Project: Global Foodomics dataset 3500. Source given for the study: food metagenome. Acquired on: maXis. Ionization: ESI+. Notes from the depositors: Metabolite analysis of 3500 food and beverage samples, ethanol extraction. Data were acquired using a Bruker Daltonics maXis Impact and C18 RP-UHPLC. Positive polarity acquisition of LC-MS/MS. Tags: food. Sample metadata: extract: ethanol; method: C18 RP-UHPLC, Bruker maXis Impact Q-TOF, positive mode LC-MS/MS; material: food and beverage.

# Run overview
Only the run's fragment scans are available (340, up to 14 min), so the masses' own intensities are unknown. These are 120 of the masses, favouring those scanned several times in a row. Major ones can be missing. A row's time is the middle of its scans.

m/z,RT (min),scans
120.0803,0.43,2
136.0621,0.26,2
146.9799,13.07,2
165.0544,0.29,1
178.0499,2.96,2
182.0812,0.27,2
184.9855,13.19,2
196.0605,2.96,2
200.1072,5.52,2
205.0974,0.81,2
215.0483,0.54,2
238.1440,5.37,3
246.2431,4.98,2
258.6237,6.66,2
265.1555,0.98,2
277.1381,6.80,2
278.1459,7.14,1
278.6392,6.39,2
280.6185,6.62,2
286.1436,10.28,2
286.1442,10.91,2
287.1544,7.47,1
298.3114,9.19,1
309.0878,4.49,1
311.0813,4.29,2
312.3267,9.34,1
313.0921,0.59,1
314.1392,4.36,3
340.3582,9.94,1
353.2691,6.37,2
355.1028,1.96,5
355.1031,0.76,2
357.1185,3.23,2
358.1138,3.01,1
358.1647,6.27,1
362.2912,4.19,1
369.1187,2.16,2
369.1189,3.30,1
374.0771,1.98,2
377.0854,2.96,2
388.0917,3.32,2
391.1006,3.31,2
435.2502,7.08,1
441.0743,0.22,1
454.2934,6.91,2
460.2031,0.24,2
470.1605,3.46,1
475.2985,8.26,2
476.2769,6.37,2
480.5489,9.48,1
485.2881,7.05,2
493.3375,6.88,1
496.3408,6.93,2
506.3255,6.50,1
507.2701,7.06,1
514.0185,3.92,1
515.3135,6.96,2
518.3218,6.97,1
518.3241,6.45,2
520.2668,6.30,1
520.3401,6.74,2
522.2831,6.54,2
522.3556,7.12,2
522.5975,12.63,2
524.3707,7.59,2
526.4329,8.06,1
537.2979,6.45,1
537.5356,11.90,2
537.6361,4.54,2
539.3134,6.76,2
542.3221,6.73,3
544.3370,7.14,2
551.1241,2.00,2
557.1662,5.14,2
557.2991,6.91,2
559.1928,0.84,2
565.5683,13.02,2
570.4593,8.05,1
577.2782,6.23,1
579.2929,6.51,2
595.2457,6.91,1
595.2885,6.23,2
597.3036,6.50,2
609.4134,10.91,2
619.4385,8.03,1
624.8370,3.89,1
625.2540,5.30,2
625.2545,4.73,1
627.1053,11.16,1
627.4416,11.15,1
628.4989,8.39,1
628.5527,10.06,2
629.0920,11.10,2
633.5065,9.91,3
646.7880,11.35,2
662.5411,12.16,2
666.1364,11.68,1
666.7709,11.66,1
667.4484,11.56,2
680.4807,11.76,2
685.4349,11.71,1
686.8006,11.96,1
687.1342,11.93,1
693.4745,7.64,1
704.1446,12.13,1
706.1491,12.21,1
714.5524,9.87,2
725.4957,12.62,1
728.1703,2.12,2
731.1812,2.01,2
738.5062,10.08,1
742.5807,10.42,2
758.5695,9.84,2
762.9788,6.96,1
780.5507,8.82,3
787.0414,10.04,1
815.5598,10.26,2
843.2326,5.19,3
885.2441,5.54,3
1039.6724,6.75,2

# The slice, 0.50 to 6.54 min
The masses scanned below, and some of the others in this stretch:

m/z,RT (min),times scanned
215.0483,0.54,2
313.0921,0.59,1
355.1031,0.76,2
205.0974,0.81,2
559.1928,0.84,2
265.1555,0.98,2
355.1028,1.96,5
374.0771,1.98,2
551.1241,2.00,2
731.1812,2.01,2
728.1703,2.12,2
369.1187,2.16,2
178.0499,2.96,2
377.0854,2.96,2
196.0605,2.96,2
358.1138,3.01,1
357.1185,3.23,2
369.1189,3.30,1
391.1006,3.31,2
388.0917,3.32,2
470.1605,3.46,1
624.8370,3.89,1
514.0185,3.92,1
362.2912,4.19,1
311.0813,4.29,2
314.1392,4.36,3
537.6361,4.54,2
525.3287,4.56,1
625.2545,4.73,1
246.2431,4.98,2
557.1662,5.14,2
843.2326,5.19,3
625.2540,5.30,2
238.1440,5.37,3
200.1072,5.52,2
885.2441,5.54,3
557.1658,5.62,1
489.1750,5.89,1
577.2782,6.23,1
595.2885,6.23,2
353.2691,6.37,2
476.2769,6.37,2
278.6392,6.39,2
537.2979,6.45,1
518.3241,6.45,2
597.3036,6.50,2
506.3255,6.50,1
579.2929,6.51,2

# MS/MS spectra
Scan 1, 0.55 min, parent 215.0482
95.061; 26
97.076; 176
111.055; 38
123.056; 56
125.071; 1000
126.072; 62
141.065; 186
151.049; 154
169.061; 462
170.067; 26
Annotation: Ion formula probably C8H11N2O3S+.
Peak assignments: 97.076 = C5H9N2+ (C3H2O3S lost) | 123.056 = C6H7N2O+ (C2H4O2S lost) | 125.071 = C6H9N2O+ (C2H2O2S lost) | 141.065 = C6H9N2O2+ (C2H2OS lost) | 169.061 = C7H9N2O3+ (CH2S lost)

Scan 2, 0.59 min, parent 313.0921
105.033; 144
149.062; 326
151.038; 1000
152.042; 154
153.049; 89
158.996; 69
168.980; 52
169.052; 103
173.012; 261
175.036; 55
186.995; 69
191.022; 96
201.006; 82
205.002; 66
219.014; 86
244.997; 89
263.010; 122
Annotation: Ion formula probably C14H17O8+. A better scan would help confirm this.
Peak assignments: 105.033 = C7H5O+ | 151.038 = C8H7O3+ (C6H10O5 lost)

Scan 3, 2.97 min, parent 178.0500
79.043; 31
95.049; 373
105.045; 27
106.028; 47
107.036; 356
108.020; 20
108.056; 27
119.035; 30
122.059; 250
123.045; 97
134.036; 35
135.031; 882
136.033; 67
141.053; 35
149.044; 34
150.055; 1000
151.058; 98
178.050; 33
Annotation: Composition C9H8NO3+; not identified further.
Peak assignments: 95.049 = C6H7O+ (C3HNO2 lost) | 106.028 = C6H4NO+ (C3H4O2 lost) | 107.036 = C6H5NO+• | 122.059 = C7H8NO+ (C2O2 lost) | 135.031 = C7H5NO2+• | 150.055 = C8H8NO2+ (CO lost) | 178.050 = C9H8NO3+ (precursor)

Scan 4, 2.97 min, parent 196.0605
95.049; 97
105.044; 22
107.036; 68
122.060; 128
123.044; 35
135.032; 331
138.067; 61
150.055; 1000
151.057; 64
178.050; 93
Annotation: Ion C9H10NO4+, likely [M+H]+ of C9H9NO4; structure open.
Peak assignments: 95.049 = C6H7O+ (C3H3NO3 lost) | 122.060 = C7H8NO+ (C2H2O3 lost) | 135.032 = C7H5NO2+• | 150.055 = C8H8NO2+ (CH2O2 lost) | 178.050 = C9H8NO3+ (H2O lost)
Candidates for C9H9NO4 [M+H]+, with the chance of each: 2-Hydroxy-7-methoxy-2H-1,4-benzoxazin-3(4H)-one, COc1ccc2c(c1)OC(O)C(=O)N2 (0.29) | not listed (0.71)

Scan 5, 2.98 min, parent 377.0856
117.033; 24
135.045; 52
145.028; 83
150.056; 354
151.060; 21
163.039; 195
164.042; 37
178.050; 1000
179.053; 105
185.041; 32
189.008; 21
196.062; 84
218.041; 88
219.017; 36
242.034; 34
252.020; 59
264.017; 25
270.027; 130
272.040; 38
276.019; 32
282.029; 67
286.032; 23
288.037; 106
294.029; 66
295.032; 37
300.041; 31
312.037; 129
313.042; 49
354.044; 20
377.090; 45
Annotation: Ion formula probably C16H18NaO9+. A better scan would help confirm this. Some main peaks are unassigned, so the spectrum may be mixed.

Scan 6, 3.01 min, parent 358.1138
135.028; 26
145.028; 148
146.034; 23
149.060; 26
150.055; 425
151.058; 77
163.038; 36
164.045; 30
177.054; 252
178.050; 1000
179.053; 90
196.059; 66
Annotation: C15H19NO9, [M+H]+: HMBOA + O-Hex or an isomer (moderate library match). COc1ccc2c(c1)OC(OC1OC(CO)C(O)C(O)C1O)C(=O)N2. Compound class: Organic oxygen compounds > Organooxygen compounds.
Peak assignments: 135.028 = C4H7O5+ | 150.055 = C8H8NO2+ | 178.050 = C9H8NO3+ (C6H12O6 lost) | 196.059 = C9H10NO4+ (C6H10O5 lost)

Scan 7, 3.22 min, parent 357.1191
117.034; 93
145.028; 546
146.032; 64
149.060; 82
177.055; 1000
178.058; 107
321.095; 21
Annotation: Ion C16H21O9+, likely [M+H]+ of C16H20O9; structure open. Likely class: Cinnamic acids and derivatives.
Peak assignments: 117.034 = C8H5O+ | 145.028 = C9H5O2+ | 149.060 = C9H9O2+ | 177.055 = C10H9O3+ (C6H12O6 lost)
Candidates for C16H20O9 [M+H]+, with the chance of each: Feruloyl Hexoside, COc1cc(C=CC(=O)OC2OC(CO)C(O)C(O)C2O)ccc1O (0.20) | HY-N2723, COc1cc(C=CC(=O)OCC2OC(O)C(O)C(O)C2O)ccc1O (0.08) | not listed (0.72)

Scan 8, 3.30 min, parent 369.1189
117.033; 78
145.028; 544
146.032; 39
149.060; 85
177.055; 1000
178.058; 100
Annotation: Neutral formula C17H20O9 ([M+H]+); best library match 4-Feruloylquinic acid, SMILES COc1cc(C=CC(=O)OC2C(O)CC(O)(C(=O)O)CC2O)ccc1O. Could also be 3-O-Feruloylquinic acid (COc1cc(C=CC(=O)OC2CC(O)(C(=O)O)CC(O)C2O)ccc1O). Compound class: Organooxygen compounds.
Peak assignments: 117.033 = C8H5O+ | 145.028 = C9H5O2+ | 149.060 = C9H9O2+ | 177.055 = C10H9O3+ (C7H12O6 lost)

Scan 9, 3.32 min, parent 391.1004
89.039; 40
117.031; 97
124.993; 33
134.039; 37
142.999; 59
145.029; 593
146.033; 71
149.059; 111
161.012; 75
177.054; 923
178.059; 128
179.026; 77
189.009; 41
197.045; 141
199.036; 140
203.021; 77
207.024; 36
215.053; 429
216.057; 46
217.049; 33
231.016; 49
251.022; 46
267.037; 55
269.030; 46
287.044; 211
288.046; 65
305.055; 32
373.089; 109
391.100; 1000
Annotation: Appears at about the same time as scan 8, and the two masses fit one molecule, C17H20O9, as [M+H]+ there and [M+Na]+ here. Without that clue: 3-O-Feruloylquinic acid, COc1cc(C=CC(=O)OC2CC(O)(C(=O)O)CC(O)C2O)ccc1O or a close isomer (C17H20O9, [M+Na]+). Likely class: Organooxygen compounds.
Peak assignments: 89.039 = C7H5+ | 117.031 = C6H6NaO+ | 149.059 = C9H9O2+ | 177.054 = C10H9O3+ | 197.045 = C9H9O5+ (C8H11NaO4 lost) | 199.036 = C10H8NaO3+ (C7H12O6 lost) | 215.053 = C7H12NaO6+ (C10H8O3 lost) | 373.089 = C17H18NaO8+ (H2O lost) | 391.100 = C17H20NaO9+ (precursor)
Candidates for C17H20O9 [M+Na]+, with the chance of each: 3-O-Feruloylquinic acid, COc1cc(C=CC(=O)OC2CC(O)(C(=O)O)CC(O)C2O)ccc1O (0.34) | 4-Feruloylquinic acid, COc1cc(C=CC(=O)OC2C(O)CC(O)(C(=O)O)CC2O)ccc1O (0.09) | not listed (0.57)

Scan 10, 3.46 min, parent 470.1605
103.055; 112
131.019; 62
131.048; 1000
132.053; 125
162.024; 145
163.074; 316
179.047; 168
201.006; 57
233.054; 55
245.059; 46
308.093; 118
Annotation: Ion C20H28N3O8S+, likely [M+H]+ of C20H27N3O8S; structure open. Likely class: Carboxylic acids and derivatives.
Peak assignments: 103.055 = C8H7+ | 131.048 = C9H7O+ | 162.024 = C8H6N2S+• | 163.074 = C10H11O2+ | 201.006 = C4H9O7S+ | 308.093 = C15H18NO4S+ (C5H10N2O4 lost)
Candidates for C20H27N3O8S [M+H]+, with the chance of each: COc1cc(C=CCSCC(NC(=O)CCC(N)C(=O)O)C(=O)NCC(=O)O)ccc1O (0.23) | COc1cc(C=CCNC(CCC(=O)NC(CS)C(=O)NCC(=O)O)C(=O)O)ccc1O (in silico) (0.05) | not listed (0.72)

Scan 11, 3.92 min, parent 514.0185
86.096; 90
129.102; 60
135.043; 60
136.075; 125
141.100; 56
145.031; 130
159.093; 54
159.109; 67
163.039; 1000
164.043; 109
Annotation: By mass alone: 136.075 C8H10NO+, 129.102 C6H13N2O+, 86.096 C5H12N+.

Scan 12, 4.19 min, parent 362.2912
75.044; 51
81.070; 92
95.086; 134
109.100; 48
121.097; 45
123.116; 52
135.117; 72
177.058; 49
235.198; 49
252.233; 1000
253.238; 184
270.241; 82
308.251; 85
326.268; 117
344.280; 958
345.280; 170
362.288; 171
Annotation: Ion C19H40NO5+, likely [M+H]+ of C19H39NO5; structure open.

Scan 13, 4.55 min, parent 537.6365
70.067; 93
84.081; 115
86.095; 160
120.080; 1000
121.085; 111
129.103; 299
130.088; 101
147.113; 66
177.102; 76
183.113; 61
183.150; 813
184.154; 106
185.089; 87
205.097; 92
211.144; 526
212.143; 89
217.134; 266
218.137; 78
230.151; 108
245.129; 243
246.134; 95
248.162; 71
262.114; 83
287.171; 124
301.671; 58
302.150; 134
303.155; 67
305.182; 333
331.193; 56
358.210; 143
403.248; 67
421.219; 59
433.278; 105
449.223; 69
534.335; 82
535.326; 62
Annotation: By mass alone: 147.113 C6H15N2O2+, 120.080 C8H10N+. Commonly read as 120.080 (phenylalanine immonium), though other structures fit.

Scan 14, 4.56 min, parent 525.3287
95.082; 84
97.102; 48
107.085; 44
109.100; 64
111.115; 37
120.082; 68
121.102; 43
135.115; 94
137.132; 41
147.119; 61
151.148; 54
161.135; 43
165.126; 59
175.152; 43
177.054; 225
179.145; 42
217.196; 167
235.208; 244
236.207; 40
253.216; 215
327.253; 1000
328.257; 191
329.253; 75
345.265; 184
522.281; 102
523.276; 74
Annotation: Neutral losses: C6H12O6 to 345.265. By mass alone: 151.148 C11H19+, 109.100 C8H13+.

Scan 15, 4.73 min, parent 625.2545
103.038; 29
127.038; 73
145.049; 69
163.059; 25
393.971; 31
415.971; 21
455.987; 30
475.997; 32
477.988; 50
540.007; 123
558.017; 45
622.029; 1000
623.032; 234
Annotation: Ion formula probably C36H37N2O8+. Some main peaks are unassigned, so the spectrum may be mixed.

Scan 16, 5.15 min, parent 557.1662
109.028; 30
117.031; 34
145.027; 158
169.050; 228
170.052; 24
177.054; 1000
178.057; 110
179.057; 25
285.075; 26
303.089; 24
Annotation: Composition C28H29O12+; not identified further. Likely class: Cinnamic acids and derivatives.
Peak assignments: 169.050 = C8H9O4+ | 177.054 = C10H9O3+

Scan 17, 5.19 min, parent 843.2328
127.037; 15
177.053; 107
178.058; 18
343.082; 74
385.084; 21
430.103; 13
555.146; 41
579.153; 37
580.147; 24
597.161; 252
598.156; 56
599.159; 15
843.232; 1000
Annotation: [M+Na]+ of C38H44O20; a weak lead is COc1cc(C=CC(=O)OCC2OC(COC(C)=O)(OC3OC(COC(C)=O)C(O)C(O)C3OC(C)=O)C(OC(=O)C=Cc3ccc(O)c(OC)c3)C2O)ccc1O or something close to it. Likely class: Carboxylic acids and derivatives.
Peak assignments: 177.053 = C10H9O3+ | 843.232 = C38H44NaO20+ (precursor)
Candidates for C38H44O20 [M+Na]+, with the chance of each: COc1cc(C=CC(=O)OCC2OC(COC(C)=O)(OC3OC(COC(C)=O)C(O)C(O)C3OC(C)=O)C(OC(=O)C=Cc3ccc(O)c(OC)c3)C2O)ccc1O (0.08) | COc1cc(C=CC(=O)OCC2OC(CO)(OC3OC(COC(C)=O)C(O)C(O)C3OC(C)=O)C(OC(=O)C=Cc3ccc(O)c(OC)c3)C2OC(C)=O)ccc1O (in silico) (0.06) | COc1cc(C=CC(=O)OCC2OC(CO)(OC3OC(COC(C)=O)C(O)C(OC(C)=O)C3O)C(OC(=O)C=Cc3ccc(O)c(OC)c3)C2OC(C)=O)ccc1O (in silico) (0.03) | not listed (0.83)

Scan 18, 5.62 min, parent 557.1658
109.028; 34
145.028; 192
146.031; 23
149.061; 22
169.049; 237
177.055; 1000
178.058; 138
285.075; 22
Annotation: Composition C28H29O12+; not identified further. Likely class: Cinnamic acids and derivatives.
Peak assignments: 145.028 = C9H5O2+ | 169.049 = C8H9O4+ | 177.055 = C10H9O3+

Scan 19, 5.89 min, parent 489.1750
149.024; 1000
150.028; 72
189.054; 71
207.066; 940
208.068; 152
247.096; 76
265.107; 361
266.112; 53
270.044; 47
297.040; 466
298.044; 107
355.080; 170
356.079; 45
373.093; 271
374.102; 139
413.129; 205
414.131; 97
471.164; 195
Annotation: Best formula C19H21FN10O5 as [M+H]+; not identified further.
Peak assignments: 189.054 = C11H9O3+ | 413.129 = C17H17N8O5+ (C2H5FN2 lost) | 471.164 = C19H20FN10O4+ (H2O lost)

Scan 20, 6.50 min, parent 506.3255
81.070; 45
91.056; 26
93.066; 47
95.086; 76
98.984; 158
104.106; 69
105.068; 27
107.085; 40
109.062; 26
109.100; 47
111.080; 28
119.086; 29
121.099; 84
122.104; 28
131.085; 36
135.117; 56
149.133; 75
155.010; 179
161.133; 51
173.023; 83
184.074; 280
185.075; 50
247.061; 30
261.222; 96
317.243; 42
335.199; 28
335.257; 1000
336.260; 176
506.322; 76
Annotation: Ion formula probably C25H49NO7P+. Likely class: Glycerophospholipids.
Peak assignments: 81.070 = C6H9+ | 95.086 = C7H11+ | 98.984 = H4O4P+ | 104.106 = C5H14NO+ | 149.133 = C11H17+ | 155.010 = C3H8O5P+ | 335.257 = C21H35O3+ | 506.322 = C25H49NO7P+ (precursor)

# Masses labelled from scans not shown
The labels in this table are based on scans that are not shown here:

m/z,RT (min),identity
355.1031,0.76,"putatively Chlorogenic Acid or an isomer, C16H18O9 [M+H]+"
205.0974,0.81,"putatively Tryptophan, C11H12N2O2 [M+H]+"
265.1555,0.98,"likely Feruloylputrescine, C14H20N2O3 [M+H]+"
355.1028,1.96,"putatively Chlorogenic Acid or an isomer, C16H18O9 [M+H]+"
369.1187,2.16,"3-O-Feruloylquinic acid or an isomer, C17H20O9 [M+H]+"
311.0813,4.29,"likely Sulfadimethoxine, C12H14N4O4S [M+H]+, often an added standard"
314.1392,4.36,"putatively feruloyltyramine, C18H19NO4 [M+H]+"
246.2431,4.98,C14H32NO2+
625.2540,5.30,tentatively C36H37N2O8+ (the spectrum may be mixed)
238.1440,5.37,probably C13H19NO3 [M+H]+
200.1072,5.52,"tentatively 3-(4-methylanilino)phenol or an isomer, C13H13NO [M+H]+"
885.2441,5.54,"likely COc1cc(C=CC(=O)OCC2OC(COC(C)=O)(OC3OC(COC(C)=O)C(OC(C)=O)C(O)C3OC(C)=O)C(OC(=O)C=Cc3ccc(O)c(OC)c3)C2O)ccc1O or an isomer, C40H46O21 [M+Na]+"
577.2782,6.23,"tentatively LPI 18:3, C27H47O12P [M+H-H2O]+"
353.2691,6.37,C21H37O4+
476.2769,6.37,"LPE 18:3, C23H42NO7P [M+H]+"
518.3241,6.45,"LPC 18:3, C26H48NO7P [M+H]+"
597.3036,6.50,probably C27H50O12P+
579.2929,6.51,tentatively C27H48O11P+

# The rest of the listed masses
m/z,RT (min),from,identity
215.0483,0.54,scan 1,tentatively C8H11N2O3S+
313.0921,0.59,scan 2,tentatively C14H17O8+
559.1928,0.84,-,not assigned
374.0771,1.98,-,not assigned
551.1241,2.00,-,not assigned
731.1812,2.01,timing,probably [2M+Na]+ of the molecule that gives 355.1028 (putatively Chlorogenic Acid or an isomer)
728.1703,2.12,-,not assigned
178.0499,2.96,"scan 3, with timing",probably [M+H-H2O]+ of the molecule that gives 196.0605 (C9H9NO4)
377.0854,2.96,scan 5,tentatively C16H18NaO9+ (the spectrum may be mixed)
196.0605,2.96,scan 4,probably C9H9NO4 [M+H]+
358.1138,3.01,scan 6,"tentatively HMBOA + O-Hex or an isomer, C15H19NO9 [M+H]+"
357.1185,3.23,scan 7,probably C16H20O9 [M+H]+
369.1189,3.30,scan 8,"putatively 4-Feruloylquinic acid or an isomer, C17H20O9 [M+H]+"
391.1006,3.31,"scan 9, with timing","3-O-Feruloylquinic acid or an isomer, C17H20O9 [M+Na]+, though it may just be [M+Na]+ of the molecule that gives 369.1189 (putatively 4-Feruloylquinic acid or an isomer)"
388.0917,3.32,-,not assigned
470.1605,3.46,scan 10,probably C20H27N3O8S [M+H]+
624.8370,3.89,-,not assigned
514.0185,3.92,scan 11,not assigned
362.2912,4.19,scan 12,probably C19H39NO5 [M+H]+
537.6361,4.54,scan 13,not assigned
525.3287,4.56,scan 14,not assigned
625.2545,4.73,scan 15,tentatively C36H37N2O8+ (the spectrum may be mixed)
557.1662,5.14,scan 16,C28H29O12+
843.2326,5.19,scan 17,"tentatively COc1cc(C=CC(=O)OCC2OC(COC(C)=O)(OC3OC(COC(C)=O)C(O)C(O)C3OC(C)=O)C(OC(=O)C=Cc3ccc(O)c(OC)c3)C2O)ccc1O or an isomer, C38H44O20 [M+Na]+"
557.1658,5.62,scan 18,C28H29O12+
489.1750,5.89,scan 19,probably C19H21FN10O5 [M+H]+
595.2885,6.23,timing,probably [M+H]+ of the molecule that gives 577.2782 (tentatively LPI 18:3)
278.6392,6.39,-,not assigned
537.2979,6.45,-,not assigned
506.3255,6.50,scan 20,tentatively C25H49NO7P+

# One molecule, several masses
- At 1.96 min, 2 masses probably come from one molecule, putatively Chlorogenic Acid or an isomer (C16H18O9): 355.1028 [M+H]+ and 731.1812 [2M+Na]+.
- At 2.96 min, 2 masses probably come from one molecule, C9H9NO4: 196.0605 [M+H]+ and 178.0499 [M+H-H2O]+.
- At 6.23 min, 2 masses probably come from one molecule, tentatively LPI 18:3 (C27H47O12P): 577.2782 [M+H-H2O]+ and 595.2885 [M+H]+.